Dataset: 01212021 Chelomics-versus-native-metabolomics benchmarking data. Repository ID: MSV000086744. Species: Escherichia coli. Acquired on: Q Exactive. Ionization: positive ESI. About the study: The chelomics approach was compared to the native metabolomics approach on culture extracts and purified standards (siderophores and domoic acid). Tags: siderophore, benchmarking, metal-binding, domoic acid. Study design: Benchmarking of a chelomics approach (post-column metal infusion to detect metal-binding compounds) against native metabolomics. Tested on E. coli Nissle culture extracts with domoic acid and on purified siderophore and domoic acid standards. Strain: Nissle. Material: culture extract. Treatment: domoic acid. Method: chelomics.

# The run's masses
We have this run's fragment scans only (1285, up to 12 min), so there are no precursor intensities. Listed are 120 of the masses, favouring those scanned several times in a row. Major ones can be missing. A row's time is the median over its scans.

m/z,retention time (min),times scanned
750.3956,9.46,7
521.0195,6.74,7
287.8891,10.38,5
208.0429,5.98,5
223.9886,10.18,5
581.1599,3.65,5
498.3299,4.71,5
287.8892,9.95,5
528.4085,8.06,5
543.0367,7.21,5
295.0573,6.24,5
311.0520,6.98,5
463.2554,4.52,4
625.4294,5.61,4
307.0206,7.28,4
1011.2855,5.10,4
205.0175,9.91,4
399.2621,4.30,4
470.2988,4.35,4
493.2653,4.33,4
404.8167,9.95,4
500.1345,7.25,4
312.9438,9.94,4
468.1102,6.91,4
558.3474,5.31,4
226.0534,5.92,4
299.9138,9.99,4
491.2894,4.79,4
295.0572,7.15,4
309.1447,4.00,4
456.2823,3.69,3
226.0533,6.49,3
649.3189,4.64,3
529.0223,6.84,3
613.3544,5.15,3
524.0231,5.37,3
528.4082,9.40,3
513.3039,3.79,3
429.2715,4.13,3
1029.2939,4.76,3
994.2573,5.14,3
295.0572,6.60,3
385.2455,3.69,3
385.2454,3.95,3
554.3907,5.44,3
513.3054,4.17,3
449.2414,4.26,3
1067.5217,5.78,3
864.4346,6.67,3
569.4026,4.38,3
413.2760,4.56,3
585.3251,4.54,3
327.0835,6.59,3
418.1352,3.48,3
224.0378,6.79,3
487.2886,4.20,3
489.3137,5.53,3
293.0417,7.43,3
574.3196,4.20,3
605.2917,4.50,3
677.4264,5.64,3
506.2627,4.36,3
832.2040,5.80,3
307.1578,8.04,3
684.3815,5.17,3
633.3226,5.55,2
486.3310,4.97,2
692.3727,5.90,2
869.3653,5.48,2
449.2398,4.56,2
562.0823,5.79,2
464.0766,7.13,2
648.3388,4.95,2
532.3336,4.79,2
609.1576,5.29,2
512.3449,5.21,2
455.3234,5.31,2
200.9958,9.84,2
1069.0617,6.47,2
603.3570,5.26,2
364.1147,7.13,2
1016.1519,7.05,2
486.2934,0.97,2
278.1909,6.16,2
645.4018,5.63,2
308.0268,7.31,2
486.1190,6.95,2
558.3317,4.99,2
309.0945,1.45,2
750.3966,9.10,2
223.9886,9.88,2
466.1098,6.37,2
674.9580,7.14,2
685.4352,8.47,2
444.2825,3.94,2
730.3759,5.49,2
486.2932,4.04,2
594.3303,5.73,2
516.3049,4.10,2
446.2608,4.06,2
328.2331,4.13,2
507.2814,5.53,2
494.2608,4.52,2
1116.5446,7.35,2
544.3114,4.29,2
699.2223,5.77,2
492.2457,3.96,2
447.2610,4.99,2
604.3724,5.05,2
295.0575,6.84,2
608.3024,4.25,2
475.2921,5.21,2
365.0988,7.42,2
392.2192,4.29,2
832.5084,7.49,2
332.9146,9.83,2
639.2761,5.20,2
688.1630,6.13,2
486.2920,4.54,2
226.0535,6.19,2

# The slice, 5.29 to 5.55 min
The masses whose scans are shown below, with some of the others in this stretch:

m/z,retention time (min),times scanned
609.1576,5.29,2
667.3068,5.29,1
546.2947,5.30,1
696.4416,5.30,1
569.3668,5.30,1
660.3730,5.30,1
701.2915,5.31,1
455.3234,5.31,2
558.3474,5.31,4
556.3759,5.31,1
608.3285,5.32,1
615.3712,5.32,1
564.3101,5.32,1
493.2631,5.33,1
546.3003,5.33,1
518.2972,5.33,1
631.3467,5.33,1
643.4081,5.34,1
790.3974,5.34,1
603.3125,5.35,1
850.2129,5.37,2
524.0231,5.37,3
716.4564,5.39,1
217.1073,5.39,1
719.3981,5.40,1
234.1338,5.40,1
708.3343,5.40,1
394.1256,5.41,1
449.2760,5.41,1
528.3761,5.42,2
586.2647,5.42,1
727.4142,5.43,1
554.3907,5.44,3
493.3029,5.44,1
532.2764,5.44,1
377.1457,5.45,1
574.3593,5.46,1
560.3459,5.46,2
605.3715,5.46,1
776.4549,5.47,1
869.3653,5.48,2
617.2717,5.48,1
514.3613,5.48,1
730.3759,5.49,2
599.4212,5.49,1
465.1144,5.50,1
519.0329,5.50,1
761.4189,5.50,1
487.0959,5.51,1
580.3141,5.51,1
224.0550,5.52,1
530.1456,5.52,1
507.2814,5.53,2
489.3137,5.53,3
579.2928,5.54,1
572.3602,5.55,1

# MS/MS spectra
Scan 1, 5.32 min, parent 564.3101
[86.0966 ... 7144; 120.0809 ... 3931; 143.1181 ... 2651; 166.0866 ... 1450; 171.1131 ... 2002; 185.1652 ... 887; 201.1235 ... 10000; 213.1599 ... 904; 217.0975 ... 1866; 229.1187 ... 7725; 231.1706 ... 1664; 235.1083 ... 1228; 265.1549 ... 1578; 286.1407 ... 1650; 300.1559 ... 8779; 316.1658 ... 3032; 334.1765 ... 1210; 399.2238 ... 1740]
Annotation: Tentative composition C28H48NNaO7P+. The call may need more than this one scan. Estimated probability 0.50.
Peak assignments:
  86.0966 C5H12N+
  120.0809 C8H10N+
  166.0866 C9H12NO2+
  217.0975 C8H19NaO3P+
  235.1083 C8H21NaO4P+
  316.1658 C13H28NNaO4P+

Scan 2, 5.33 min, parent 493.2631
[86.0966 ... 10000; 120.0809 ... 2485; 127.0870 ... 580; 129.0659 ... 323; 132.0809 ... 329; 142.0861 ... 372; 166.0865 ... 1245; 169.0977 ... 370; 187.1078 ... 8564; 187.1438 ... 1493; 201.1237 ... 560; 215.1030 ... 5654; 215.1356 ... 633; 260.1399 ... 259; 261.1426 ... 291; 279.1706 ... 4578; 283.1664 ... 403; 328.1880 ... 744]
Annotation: Low-mass fragments fit 127.0870 C6H11N2O+, 120.0809 C8H10N+, 86.0966 C5H12N+. Often a marker: 120.0809 (phenylalanine immonium), 86.0966 (leucine or isoleucine immonium); isomers are possible.

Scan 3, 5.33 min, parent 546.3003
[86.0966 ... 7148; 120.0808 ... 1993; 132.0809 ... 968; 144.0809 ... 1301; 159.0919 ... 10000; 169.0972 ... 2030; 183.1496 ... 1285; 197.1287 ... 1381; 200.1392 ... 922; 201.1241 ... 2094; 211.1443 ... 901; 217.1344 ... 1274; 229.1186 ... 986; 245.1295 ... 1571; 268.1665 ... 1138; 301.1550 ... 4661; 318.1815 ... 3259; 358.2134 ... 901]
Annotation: Low-mass fragments fit 159.0919 C10H11N2+, 144.0809 C10H10N+, 132.0809 C9H10N+, 120.0808 C8H10N+, 86.0966 C5H12N+. Often a marker: 159.0919 (tryptophan immonium), 120.0808 (phenylalanine immonium), 86.0966 (leucine or isoleucine immonium); isomers are possible. Ranked ion formulas (unconfirmed): C29H44N3O5S+ 0.08.

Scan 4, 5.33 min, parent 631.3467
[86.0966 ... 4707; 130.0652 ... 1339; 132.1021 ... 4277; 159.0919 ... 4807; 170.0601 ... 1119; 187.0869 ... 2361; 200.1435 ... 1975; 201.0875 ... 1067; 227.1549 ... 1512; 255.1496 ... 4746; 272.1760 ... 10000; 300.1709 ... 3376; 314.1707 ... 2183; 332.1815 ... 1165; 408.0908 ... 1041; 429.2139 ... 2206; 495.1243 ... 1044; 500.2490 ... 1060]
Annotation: C31H47N6O8+; most likely C31H46N6O8 as [M+H]+. No structure assigned. Estimated probability 0.87. Likely class: Polypeptides.
Peak assignments:
  86.0966 C5H12N+
  130.0652 C9H8N+
  132.1021 C6H14NO2+
  159.0919 C10H11N2+
  170.0601 C11H8NO+
  187.0869 C11H11N2O+
  200.1435 C14H18N+
  227.1549 C15H19N2+
  255.1496 C16H19N2O+
  272.1760 C16H22N3O+
  300.1709 C17H22N3O2+
  314.1707 C14H24N3O5+
  332.1815 C14H26N3O6+
  429.2139 C22H29N4O5+
  500.2490 C25H34N5O6+

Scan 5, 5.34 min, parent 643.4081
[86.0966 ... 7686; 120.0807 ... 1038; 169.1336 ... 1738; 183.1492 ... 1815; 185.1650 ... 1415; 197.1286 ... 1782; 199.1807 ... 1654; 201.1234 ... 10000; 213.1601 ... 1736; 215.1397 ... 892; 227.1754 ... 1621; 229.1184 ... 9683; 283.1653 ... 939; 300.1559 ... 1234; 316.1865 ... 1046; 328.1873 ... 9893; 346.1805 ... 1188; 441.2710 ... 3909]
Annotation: Low-mass fragments fit 120.0807 C8H10N+, 86.0966 C5H12N+. Often a marker: 86.0966 (leucine or isoleucine immonium); isomers are possible.

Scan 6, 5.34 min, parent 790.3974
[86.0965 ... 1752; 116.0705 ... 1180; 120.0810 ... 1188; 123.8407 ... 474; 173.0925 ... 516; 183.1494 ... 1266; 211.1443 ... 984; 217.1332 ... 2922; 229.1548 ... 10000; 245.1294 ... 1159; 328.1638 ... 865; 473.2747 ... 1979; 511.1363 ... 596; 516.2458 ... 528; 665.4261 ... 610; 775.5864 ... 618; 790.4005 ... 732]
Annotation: Low-mass fragments fit 120.0810 C8H10N+, 116.0705 C5H10NO2+, 86.0965 C5H12N+. Often a marker: 86.0965 (leucine or isoleucine immonium); isomers are possible.

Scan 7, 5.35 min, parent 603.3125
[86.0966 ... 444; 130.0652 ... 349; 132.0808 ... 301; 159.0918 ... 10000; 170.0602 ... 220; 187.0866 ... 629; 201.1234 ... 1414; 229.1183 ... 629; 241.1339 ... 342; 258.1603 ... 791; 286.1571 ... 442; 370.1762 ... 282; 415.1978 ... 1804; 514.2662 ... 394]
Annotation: Tentative composition C29H43N6O8+. Estimated probability 0.58.
Peak assignments:
  86.0966 C5H12N+
  159.0918 C10H11N2+
  187.0866 C11H11N2O+
  201.1234 C9H17N2O3+
  229.1183 C10H17N2O4+
  258.1603 C15H20N3O+
  415.1978 C21H27N4O5+

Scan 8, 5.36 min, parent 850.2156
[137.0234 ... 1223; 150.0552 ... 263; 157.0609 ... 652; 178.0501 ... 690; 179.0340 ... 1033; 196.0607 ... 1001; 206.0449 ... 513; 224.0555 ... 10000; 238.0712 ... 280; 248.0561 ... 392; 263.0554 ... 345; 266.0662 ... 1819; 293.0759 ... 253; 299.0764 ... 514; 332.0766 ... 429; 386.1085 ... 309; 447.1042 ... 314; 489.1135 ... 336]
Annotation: Tentatively O=C(NC(COC(=O)C(COC(=O)C(CO)NC(=O)c1cccc(O)c1O)NC(=O)c1cccc(O)c1O)C(=O)O)c1cc(C2OC(CO)C(O)C(O)C2O)cc(O)c1O or a related isomer (C36H39N3O21, [M+H]+). Estimated probability 0.52. Likely class: Peptidomimetics.
Structure candidates for C36H39N3O21 [M+H]+, most likely first:
  O=C(NC(COC(=O)C(COC(=O)C(CO)NC(=O)c1cccc(O)c1O)NC(=O)c1cccc(O)c1O)C(=O)O)c1cc(C2OC(CO)C(O)C(O)C2O)cc(O)c1O (18%)
  not listed (82%)
Peak assignments:
  137.0234 C7H5O3+
  157.0609 C6H9N2O3+
  178.0501 C9H8NO3+
  179.0340 C9H7O4+
  196.0607 C9H10NO4+
  206.0449 C10H8NO4+
  224.0555 C10H10NO5+
  266.0662 C12H12NO6+
  299.0764 C13H15O8+
  332.0766 C16H14NO7+

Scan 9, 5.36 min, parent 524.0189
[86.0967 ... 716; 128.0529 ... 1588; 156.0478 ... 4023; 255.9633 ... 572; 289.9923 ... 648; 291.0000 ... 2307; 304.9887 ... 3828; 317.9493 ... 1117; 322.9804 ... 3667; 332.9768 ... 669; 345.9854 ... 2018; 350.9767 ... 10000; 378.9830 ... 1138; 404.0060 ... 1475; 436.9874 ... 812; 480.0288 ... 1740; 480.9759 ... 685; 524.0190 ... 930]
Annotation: Neutral losses: CO2 to 480.0288. Low-mass fragments fit 86.0967 C5H12N+.

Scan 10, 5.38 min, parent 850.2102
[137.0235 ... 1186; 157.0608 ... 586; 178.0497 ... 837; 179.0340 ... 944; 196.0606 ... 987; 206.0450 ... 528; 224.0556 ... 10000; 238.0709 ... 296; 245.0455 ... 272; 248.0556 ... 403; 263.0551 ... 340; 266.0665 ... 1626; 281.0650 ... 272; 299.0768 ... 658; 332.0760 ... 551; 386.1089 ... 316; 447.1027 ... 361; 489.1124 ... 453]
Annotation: Tentatively O=C(NC(COC(=O)C(COC(=O)C(CO)NC(=O)c1cccc(O)c1O)NC(=O)c1cccc(O)c1O)C(=O)O)c1cc(C2OC(CO)C(O)C(O)C2O)cc(O)c1O or a related isomer (C36H39N3O21, [M+H]+). Estimated probability 0.52. Likely class: Peptidomimetics.
Structure candidates for C36H39N3O21 [M+H]+, most likely first:
  O=C(NC(COC(=O)C(COC(=O)C(CO)NC(=O)c1cccc(O)c1O)NC(=O)c1cccc(O)c1O)C(=O)O)c1cc(C2OC(CO)C(O)C(O)C2O)cc(O)c1O (18%)
  not listed (82%)
Peak assignments:
  137.0235 C7H5O3+
  157.0608 C6H9N2O3+
  178.0497 C9H8NO3+
  179.0340 C9H7O4+
  196.0606 C9H10NO4+
  206.0450 C10H8NO4+
  224.0556 C10H10NO5+
  248.0556 C12H10NO5+
  266.0665 C12H12NO6+
  299.0768 C13H15O8+
  332.0760 C16H14NO7+

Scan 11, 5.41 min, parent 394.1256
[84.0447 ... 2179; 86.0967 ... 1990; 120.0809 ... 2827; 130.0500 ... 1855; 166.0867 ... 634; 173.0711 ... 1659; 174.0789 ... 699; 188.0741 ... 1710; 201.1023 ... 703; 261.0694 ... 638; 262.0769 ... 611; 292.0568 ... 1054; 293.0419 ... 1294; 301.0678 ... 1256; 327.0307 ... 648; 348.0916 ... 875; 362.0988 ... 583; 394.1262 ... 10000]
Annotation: Neutral losses: CH4O to 362.0988. Low-mass fragments fit 130.0500 C5H8NO3+, 120.0809 C8H10N+, 86.0967 C5H12N+, 84.0447 C4H6NO+. Often a marker: 120.0809 (phenylalanine immonium), 86.0967 (leucine or isoleucine immonium), 84.0447 (glutamate or glutamine fragment); isomers are possible.

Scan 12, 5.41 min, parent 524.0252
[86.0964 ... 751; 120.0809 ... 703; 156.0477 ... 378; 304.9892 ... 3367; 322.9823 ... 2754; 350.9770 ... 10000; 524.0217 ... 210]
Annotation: Low-mass fragments fit 120.0809 C8H10N+, 86.0964 C5H12N+.

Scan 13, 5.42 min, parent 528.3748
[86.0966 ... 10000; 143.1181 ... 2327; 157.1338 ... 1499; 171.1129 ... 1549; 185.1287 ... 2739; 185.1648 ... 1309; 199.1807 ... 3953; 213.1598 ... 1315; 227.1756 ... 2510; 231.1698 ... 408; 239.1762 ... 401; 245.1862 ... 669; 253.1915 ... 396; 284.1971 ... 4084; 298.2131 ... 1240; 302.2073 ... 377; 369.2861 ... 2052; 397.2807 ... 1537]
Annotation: Tentatively CC(C)CC(N)C(=O)NC(C(=O)NC(C)C(=O)NC(CC(C)C)C(=O)NC(CC(C)C)C(=O)O)C(C)C or a related isomer (C26H49N5O6, [M+H]+). Estimated probability 0.51.
Peak assignments:
  86.0966 C5H12N+
  143.1181 C7H15N2O+
  157.1338 C8H17N2O+
  171.1129 C8H15N2O2+
  185.1287 C9H17N2O2+
  185.1648 C10H21N2O+
  199.1807 C11H23N2O+
  213.1598 C11H21N2O2+
  227.1756 C12H23N2O2+
  231.1698 C11H23N2O3+
  239.1762 C13H23N2O2+
  245.1862 C12H25N2O3+
  284.1971 C14H26N3O3+
  298.2131 C15H28N3O3+
  369.2861 C19H37N4O3+
  397.2807 C20H37N4O4+

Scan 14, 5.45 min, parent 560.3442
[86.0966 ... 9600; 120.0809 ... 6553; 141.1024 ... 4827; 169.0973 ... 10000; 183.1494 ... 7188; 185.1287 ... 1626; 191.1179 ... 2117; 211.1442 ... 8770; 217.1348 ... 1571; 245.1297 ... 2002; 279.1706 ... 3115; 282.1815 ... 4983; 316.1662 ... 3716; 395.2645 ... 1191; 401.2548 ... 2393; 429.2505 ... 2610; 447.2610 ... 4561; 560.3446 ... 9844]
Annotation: C29H46N5O6+; most likely C29H45N5O6 as [M+H]+. No structure assigned. Estimated probability 0.82. Likely class: Polypeptides.
Peak assignments:
  86.0966 C5H12N+
  120.0809 C8H10N+
  141.1024 C7H13N2O+
  169.0973 C8H13N2O2+
  183.1494 C10H19N2O+
  185.1287 C9H17N2O2+
  191.1179 C11H15N2O+
  211.1442 C11H19N2O2+
  217.1348 C13H17N2O+
  245.1297 C14H17N2O2+
  279.1706 C15H23N2O3+
  282.1815 C14H24N3O3+
  316.1662 C17H22N3O3+
  395.2645 C20H35N4O4+
  401.2548 C22H33N4O3+
  429.2505 C23H33N4O4+
  447.2610 C23H35N4O5+
  560.3446 precursor

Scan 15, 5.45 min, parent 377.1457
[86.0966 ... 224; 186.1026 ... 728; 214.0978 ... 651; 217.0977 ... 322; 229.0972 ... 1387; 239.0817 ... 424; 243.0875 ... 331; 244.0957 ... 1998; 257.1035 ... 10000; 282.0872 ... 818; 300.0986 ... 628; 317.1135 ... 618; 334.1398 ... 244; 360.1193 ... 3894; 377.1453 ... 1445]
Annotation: [M+H]+ of C17H20N4O6, probably Riboflavin, Cc1cc2nc3c(=O)[nH]c(=O)nc-3n(CC(O)C(O)C(O)CO)c2cc1C. Estimated probability 0.83. Likely class: Pteridines and derivatives.
Structure candidates for C17H20N4O6 [M+H]+, most likely first:
  Riboflavin, Cc1cc2nc3c(=O)[nH]c(=O)nc-3n(CC(O)C(O)C(O)CO)c2cc1C (83%)
  not listed (17%)
Peak assignments:
  186.1026 C11H12N3+
  214.0978 C12H12N3O+
  229.0972 C13H13N2O2+
  239.0817 C14H11N2O2+
  282.0872 C15H12N3O3+
  300.0986 C15H14N3O4+ (C2H7NO2 lost)
  317.1135 C16H17N2O5+ (CH4N2O lost)
  360.1193 C17H18N3O6+ (NH3 lost)
  377.1453 precursor

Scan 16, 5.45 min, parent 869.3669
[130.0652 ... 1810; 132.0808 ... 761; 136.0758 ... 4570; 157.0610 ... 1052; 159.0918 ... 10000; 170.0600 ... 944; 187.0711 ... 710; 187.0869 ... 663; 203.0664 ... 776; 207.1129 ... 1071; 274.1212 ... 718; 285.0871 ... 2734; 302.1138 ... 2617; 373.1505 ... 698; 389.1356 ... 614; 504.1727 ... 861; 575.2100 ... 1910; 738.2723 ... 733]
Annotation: C40H53N8O14+; most likely C40H52N8O14 as [M+H]+. No structure assigned. Estimated probability 0.82. Likely class: Polypeptides.
Peak assignments:
  130.0652 C9H8N+
  132.0808 C9H10N+
  136.0758 C8H10NO+
  157.0610 C6H9N2O3+
  159.0918 C10H11N2+
  170.0600 C11H8NO+
  187.0711 C7H11N2O4+
  187.0869 C11H11N2O+
  203.0664 C7H11N2O5+
  207.1129 C11H15N2O2+
  285.0871 C15H13N2O4+
  738.2723 C34H40N7O12+

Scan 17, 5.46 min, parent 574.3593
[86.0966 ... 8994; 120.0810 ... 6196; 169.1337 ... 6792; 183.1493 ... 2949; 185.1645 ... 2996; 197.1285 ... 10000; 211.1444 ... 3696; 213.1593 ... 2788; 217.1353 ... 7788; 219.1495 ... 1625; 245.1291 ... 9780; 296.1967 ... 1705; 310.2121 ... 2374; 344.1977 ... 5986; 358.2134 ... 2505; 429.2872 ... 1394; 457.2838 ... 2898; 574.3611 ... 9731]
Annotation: Low-mass fragments fit 120.0810 C8H10N+, 86.0966 C5H12N+. Often a marker: 120.0810 (phenylalanine immonium), 86.0966 (leucine or isoleucine immonium); isomers are possible.

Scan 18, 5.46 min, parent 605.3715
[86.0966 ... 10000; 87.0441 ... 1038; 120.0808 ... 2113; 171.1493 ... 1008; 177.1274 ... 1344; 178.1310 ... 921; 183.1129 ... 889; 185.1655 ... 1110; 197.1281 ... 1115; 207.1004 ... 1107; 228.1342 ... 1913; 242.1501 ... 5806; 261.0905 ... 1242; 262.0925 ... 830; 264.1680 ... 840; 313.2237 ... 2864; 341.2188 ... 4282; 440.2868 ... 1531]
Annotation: Low-mass fragments fit 120.0808 C8H10N+, 87.0441 C4H7O2+, 86.0966 C5H12N+. Often a marker: 120.0808 (phenylalanine immonium), 86.0966 (leucine or isoleucine immonium); isomers are possible.

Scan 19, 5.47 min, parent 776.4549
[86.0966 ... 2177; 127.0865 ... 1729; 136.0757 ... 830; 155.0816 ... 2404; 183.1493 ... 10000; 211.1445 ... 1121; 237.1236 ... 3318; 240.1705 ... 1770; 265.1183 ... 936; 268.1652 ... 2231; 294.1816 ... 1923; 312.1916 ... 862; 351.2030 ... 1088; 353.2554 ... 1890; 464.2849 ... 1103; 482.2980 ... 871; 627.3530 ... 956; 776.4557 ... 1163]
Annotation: C38H62N7O10+; most likely C38H61N7O10 as [M+H]+. No structure assigned. Estimated probability 0.86. Likely class: Polypeptides.
Peak assignments:
  86.0966 C5H12N+
  127.0865 C6H11N2O+
  136.0757 C8H10NO+
  155.0816 C7H11N2O2+
  183.1493 C10H19N2O+
  211.1445 C11H19N2O2+
  237.1236 C12H17N2O3+
  240.1705 C12H22N3O2+
  265.1183 C13H17N2O4+
  268.1652 C13H22N3O3+
  294.1816 C15H24N3O3+
  312.1916 C15H26N3O4+
  776.4557 precursor

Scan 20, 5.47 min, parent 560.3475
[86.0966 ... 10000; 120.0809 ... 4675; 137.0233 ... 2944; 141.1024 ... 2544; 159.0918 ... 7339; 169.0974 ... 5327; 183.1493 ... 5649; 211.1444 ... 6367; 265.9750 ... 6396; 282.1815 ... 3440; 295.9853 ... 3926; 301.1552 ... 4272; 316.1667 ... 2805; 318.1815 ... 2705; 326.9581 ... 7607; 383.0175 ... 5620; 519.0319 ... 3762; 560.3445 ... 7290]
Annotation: C29H46N5O6+; most likely C29H45N5O6 as [M+H]+. No structure assigned. Estimated probability 0.76. Likely class: Polypeptides.
Peak assignments:
  86.0966 C5H12N+
  120.0809 C8H10N+
  137.0233 C7H5O3+
  141.1024 C7H13N2O+
  159.0918 C10H11N2+
  169.0974 C8H13N2O2+
  183.1493 C10H19N2O+
  211.1444 C11H19N2O2+
  282.1815 C14H24N3O3+
  301.1552 C17H21N2O3+
  316.1667 C17H22N3O3+
  318.1815 C17H24N3O3+
  560.3445 precursor

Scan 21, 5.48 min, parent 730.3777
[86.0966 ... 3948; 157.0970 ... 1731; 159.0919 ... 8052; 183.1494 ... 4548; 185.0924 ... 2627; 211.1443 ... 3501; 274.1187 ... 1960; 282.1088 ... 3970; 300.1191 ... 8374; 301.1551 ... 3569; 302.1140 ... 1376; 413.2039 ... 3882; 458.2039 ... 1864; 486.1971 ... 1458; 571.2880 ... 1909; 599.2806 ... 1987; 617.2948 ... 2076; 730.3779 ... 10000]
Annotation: Low-mass fragments fit 159.0919 C10H11N2+, 86.0966 C5H12N+. Often a marker: 159.0919 (tryptophan immonium), 86.0966 (leucine or isoleucine immonium); isomers are possible.

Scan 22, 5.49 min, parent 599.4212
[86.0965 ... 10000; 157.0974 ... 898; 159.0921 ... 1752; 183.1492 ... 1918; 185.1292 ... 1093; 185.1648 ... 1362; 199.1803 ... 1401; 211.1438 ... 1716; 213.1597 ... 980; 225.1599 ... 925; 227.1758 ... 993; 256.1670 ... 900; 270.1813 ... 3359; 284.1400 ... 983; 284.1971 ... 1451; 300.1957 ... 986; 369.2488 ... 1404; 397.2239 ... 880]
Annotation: Low-mass fragments fit 159.0921 C10H11N2+, 157.0974 C7H13N2O2+, 86.0965 C5H12N+. Often a marker: 159.0921 (tryptophan immonium), 86.0965 (leucine or isoleucine immonium); isomers are possible.

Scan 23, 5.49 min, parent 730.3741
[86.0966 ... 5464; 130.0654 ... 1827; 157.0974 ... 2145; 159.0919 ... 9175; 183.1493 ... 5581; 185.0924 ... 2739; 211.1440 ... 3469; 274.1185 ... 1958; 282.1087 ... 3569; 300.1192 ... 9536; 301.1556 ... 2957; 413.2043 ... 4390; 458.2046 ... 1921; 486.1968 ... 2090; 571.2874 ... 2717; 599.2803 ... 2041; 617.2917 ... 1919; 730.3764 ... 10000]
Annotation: Low-mass fragments fit 159.0919 C10H11N2+, 157.0974 C7H13N2O2+, 130.0654 C9H8N+, 86.0966 C5H12N+. Often a marker: 159.0919 (tryptophan immonium), 130.0654 (indole methylene), 86.0966 (leucine or isoleucine immonium); isomers are possible.

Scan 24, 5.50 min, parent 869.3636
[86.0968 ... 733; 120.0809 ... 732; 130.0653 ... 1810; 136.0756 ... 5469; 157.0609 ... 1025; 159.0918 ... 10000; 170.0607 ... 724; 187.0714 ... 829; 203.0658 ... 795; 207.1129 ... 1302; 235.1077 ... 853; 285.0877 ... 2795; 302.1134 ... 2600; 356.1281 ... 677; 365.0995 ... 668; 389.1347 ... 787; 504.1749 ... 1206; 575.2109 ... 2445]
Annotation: C40H53N8O14+; most likely C40H52N8O14 as [M+H]+. No structure assigned. Estimated probability 0.80. Likely class: Polypeptides.
Peak assignments:
  86.0968 C5H12N+
  120.0809 C8H10N+
  130.0653 C9H8N+
  136.0756 C8H10NO+
  157.0609 C6H9N2O3+
  159.0918 C10H11N2+
  170.0607 C11H8NO+
  187.0714 C7H11N2O4+
  203.0658 C7H11N2O5+
  207.1129 C11H15N2O2+
  235.1077 C12H15N2O3+
  302.1134 C15H16N3O4+
  356.1281 C23H18NO3+

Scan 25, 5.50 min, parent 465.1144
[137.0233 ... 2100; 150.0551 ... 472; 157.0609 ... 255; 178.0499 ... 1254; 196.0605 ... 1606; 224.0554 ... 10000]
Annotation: [M+H]+ of C20H20N2O11; best candidate, uncertain: 2,3-dihydroxy-N-benzoylserine dimer, O=C(NC(COC(=O)C(CO)NC(=O)c1cccc(O)c1O)C(=O)O)c1cccc(O)c1O. Estimated probability 0.58.
Structure candidates for C20H20N2O11 [M+H]+, most likely first:
  2,3-dihydroxy-N-benzoylserine dimer, O=C(NC(COC(=O)C(CO)NC(=O)c1cccc(O)c1O)C(=O)O)c1cccc(O)c1O (58%)
  not listed (42%)
Peak assignments:
  137.0233 C7H5O3+
  150.0551 C8H8NO2+
  178.0499 C9H8NO3+
  196.0605 C9H10NO4+
  224.0554 C10H10NO5+

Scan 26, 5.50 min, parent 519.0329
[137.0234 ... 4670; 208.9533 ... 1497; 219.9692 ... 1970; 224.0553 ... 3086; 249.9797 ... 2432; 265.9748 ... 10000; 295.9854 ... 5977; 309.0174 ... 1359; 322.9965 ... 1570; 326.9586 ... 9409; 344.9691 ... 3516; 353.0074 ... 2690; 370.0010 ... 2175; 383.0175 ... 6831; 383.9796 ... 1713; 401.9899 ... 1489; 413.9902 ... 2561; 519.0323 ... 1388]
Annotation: No confident match or formula.

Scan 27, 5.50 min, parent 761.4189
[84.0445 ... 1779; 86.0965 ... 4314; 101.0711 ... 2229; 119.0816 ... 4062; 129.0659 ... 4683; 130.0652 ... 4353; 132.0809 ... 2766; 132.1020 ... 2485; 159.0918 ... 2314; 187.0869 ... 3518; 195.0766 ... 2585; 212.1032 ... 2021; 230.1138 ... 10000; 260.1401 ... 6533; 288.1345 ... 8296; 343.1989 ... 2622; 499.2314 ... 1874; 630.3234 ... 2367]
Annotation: C36H57N8O10+; most likely C36H56N8O10 as [M+H]+. No structure assigned. Estimated probability 0.82.
Peak assignments:
  84.0445 C4H6NO+
  86.0965 C5H12N+
  101.0711 C4H9N2O+
  119.0816 C4H11N2O2+
  129.0659 C5H9N2O2+
  130.0652 C9H8N+
  132.0809 C9H10N+
  132.1020 C6H14NO2+
  159.0918 C10H11N2+
  187.0869 C11H11N2O+
  195.0766 C9H11N2O3+
  212.1032 C9H14N3O3+
  230.1138 C9H16N3O4+
  260.1401 C14H18N3O2+
  288.1345 C15H18N3O3+
  630.3234 C30H44N7O8+

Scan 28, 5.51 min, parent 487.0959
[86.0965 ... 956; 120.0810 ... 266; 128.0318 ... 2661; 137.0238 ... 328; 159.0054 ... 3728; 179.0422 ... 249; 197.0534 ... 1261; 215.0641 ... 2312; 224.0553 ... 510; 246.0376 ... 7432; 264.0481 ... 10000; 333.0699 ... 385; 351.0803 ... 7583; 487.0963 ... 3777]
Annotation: Elutes with scan 25, and the two masses fit one molecule, C20H20N2O11, as [M+H]+ there and [M+Na]+ here. [M+Na]+ of C20H20N2O11, probably 2,3-dihydroxy-N-benzoylserine dimer, O=C(NC(COC(=O)C(CO)NC(=O)c1cccc(O)c1O)C(=O)O)c1cccc(O)c1O. Estimated probability 0.74. Likely class: Peptidomimetics.
Structure candidates for C20H20N2O11 [M+Na]+, most likely first:
  2,3-dihydroxy-N-benzoylserine dimer, O=C(NC(COC(=O)C(CO)NC(=O)c1cccc(O)c1O)C(=O)O)c1cccc(O)c1O (74%)
  not listed (26%)
Peak assignments:
  86.0965 C5H12N+
  128.0318 C3H7NNaO3+
  159.0054 C7H4NaO3+
  197.0534 C6H10N2NaO4+
  215.0641 C6H12N2NaO5+
  224.0553 C10H10NO5+
  246.0376 C10H9NNaO5+
  264.0481 C10H11NNaO6+
  351.0803 C13H16N2NaO8+
  487.0963 precursor

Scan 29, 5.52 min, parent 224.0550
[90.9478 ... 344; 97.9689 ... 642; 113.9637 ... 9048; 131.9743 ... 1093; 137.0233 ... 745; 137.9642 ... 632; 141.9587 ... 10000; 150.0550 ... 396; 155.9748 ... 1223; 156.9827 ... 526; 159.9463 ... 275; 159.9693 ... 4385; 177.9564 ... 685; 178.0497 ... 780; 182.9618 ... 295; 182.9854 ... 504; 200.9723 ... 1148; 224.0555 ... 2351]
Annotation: Tentative composition C10H10NO5+. Some main peaks are unassigned, so the spectrum may be mixed.

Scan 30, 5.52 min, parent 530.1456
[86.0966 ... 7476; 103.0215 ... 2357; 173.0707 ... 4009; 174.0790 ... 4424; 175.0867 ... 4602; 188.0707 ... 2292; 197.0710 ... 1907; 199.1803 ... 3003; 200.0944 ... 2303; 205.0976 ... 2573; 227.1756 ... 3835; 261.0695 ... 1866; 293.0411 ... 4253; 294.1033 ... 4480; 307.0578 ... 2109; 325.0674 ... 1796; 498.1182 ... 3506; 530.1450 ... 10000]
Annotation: Neutral losses: CH4O to 498.1182. Low-mass fragments fit 86.0966 C5H12N+. Often a marker: 86.0966 (leucine or isoleucine immonium); isomers are possible. Ranked ion formulas (unconfirmed): C21H28N3O11S+ 0.13.

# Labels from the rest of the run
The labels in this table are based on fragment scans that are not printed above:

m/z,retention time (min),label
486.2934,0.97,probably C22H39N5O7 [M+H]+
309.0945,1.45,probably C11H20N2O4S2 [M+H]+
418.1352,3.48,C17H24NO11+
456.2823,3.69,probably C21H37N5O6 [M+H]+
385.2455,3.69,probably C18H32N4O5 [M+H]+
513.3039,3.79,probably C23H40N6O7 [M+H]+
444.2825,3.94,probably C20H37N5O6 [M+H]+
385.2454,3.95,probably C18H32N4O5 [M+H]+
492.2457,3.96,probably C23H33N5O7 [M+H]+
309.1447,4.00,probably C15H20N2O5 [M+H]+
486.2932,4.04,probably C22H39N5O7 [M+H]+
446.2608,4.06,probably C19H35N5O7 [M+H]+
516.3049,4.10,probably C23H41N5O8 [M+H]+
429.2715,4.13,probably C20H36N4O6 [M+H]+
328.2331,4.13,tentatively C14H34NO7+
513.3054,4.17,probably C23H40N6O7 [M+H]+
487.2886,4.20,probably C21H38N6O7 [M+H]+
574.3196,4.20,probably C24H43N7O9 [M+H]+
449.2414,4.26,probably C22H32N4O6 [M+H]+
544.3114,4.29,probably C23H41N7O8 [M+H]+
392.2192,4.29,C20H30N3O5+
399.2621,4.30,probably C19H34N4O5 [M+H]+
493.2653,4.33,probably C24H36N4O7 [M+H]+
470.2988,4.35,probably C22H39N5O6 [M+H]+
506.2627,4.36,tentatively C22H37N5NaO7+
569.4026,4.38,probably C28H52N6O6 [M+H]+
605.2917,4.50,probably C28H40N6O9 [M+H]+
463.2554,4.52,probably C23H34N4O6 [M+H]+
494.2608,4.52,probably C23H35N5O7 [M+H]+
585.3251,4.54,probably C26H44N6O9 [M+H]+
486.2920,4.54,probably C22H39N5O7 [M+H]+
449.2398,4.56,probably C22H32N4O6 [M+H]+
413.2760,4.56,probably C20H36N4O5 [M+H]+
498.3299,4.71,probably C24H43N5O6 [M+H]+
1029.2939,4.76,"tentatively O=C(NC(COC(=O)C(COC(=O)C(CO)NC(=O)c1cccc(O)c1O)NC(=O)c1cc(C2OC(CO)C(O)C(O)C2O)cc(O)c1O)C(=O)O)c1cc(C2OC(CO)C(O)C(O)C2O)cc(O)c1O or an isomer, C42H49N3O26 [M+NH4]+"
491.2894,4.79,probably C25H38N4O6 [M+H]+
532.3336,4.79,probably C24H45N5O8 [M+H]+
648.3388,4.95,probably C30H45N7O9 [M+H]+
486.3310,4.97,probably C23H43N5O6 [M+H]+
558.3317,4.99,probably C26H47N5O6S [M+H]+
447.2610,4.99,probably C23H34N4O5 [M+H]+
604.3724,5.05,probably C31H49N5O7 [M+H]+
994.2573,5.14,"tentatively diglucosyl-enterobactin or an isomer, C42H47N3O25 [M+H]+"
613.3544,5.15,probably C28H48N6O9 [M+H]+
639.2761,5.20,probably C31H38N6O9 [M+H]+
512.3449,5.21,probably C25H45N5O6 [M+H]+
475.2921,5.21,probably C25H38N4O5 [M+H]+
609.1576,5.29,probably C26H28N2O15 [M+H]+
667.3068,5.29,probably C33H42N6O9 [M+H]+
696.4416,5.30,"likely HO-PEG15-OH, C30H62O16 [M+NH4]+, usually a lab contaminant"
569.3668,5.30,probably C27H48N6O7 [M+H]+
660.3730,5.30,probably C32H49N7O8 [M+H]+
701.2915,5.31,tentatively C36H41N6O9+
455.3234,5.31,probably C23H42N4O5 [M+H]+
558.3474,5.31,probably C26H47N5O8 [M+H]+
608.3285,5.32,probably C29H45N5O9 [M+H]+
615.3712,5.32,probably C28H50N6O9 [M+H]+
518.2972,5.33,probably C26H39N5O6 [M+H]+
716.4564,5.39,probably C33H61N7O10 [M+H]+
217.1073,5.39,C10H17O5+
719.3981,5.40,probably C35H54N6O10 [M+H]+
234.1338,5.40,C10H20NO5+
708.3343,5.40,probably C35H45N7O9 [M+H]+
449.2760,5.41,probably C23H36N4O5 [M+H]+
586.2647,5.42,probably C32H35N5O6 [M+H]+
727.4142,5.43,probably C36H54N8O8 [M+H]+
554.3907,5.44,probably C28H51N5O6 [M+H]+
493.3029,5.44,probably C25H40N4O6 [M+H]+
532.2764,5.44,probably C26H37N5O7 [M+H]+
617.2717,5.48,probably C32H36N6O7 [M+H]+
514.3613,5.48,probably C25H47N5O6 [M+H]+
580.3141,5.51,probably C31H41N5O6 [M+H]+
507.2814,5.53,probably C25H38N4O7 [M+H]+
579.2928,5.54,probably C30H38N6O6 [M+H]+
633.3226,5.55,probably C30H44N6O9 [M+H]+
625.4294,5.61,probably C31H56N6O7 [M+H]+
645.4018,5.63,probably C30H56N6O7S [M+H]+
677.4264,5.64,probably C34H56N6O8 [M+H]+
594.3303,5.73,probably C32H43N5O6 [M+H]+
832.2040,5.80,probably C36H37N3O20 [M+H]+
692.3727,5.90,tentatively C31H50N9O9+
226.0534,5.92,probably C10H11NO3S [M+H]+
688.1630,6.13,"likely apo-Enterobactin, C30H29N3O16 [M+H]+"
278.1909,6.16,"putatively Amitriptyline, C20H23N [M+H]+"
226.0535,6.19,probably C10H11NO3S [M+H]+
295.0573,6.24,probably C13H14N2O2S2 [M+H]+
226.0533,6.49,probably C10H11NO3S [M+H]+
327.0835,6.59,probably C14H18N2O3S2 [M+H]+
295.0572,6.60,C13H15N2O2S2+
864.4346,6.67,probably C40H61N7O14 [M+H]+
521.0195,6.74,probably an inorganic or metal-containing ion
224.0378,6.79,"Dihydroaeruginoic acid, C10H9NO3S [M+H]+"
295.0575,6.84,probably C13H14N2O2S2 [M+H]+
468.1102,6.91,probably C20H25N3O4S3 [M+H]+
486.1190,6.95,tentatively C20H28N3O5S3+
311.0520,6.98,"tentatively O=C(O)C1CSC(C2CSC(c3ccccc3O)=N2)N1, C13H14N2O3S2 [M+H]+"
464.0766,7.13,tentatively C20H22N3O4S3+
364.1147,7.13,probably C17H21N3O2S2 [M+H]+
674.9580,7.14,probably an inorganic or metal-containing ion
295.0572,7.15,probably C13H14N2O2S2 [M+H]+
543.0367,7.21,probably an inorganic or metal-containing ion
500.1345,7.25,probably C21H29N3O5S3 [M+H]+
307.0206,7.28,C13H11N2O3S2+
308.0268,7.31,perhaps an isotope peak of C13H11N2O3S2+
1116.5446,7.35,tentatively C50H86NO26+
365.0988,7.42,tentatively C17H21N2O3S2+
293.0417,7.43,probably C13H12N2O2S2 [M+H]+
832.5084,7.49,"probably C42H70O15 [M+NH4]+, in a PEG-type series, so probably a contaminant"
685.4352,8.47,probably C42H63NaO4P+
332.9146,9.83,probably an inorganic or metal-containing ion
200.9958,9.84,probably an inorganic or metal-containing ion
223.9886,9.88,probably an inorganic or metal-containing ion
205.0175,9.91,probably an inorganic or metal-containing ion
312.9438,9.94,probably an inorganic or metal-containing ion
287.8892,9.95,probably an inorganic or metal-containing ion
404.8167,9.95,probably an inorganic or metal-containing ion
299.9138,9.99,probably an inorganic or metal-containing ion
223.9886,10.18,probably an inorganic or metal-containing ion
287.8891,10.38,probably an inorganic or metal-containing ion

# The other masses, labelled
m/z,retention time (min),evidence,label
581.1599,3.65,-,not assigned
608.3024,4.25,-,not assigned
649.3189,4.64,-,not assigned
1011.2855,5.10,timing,probably [M+NH4]+ of the molecule that gives 994.2573 (tentatively diglucosyl-enterobactin or an isomer)
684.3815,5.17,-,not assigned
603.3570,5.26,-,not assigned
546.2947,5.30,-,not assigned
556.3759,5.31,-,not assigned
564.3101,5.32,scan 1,tentatively C28H48NNaO7P+
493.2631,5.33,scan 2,not assigned
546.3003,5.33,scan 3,not assigned
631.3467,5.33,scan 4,probably C31H46N6O8 [M+H]+
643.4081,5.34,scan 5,not assigned
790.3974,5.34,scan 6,not assigned
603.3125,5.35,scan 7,tentatively C29H43N6O8+
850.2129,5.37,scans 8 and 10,"tentatively O=C(NC(COC(=O)C(COC(=O)C(CO)NC(=O)c1cccc(O)c1O)NC(=O)c1cccc(O)c1O)C(=O)O)c1cc(C2OC(CO)C(O)C(O)C2O)cc(O)c1O or an isomer, C36H39N3O21 [M+H]+"
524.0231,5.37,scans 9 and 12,not assigned
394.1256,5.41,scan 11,not assigned
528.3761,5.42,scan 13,"tentatively CC(C)CC(N)C(=O)NC(C(=O)NC(C)C(=O)NC(CC(C)C)C(=O)NC(CC(C)C)C(=O)O)C(C)C or an isomer, C26H49N5O6 [M+H]+"
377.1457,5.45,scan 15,"likely Riboflavin, C17H20N4O6 [M+H]+"
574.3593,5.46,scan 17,not assigned
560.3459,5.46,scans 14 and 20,probably C29H45N5O6 [M+H]+
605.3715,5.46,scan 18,not assigned
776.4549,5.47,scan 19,probably C38H61N7O10 [M+H]+
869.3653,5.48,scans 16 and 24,probably C40H52N8O14 [M+H]+
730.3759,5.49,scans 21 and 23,not assigned
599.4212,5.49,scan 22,not assigned
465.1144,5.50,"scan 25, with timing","probably [M+H]+ of the molecule that gives 487.0959 (likely 2,3-dihydroxy-N-benzoylserine dimer)"
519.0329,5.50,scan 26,not assigned
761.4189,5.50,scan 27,probably C36H56N8O10 [M+H]+
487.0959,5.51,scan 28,"likely 2,3-dihydroxy-N-benzoylserine dimer, C20H20N2O11 [M+Na]+"
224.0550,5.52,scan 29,tentatively C10H10NO5+ (the spectrum may be mixed)
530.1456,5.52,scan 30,not assigned
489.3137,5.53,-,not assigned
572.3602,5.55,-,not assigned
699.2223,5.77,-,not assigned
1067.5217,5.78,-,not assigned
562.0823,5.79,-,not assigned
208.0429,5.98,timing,probably [M+H-H2O]+ of the molecule that gives 226.0534 (C10H11NO3S)
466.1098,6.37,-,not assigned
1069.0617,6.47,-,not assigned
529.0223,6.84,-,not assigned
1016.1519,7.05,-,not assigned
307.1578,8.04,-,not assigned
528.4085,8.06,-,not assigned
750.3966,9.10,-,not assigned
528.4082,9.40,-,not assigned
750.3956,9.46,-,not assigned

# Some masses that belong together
- At 5.14 min, 2 masses probably come from one molecule, tentatively diglucosyl-enterobactin or an isomer (C42H47N3O25): 994.2573 [M+H]+ and 1011.2855 [M+NH4]+.
- At 5.51 min, 2 masses probably come from one molecule, likely 2,3-dihydroxy-N-benzoylserine dimer (C20H20N2O11): 487.0959 [M+Na]+ and 465.1144 [M+H]+.
- At 5.92 min, 2 masses probably come from one molecule, C10H11NO3S: 226.0534 [M+H]+ and 208.0429 [M+H-H2O]+.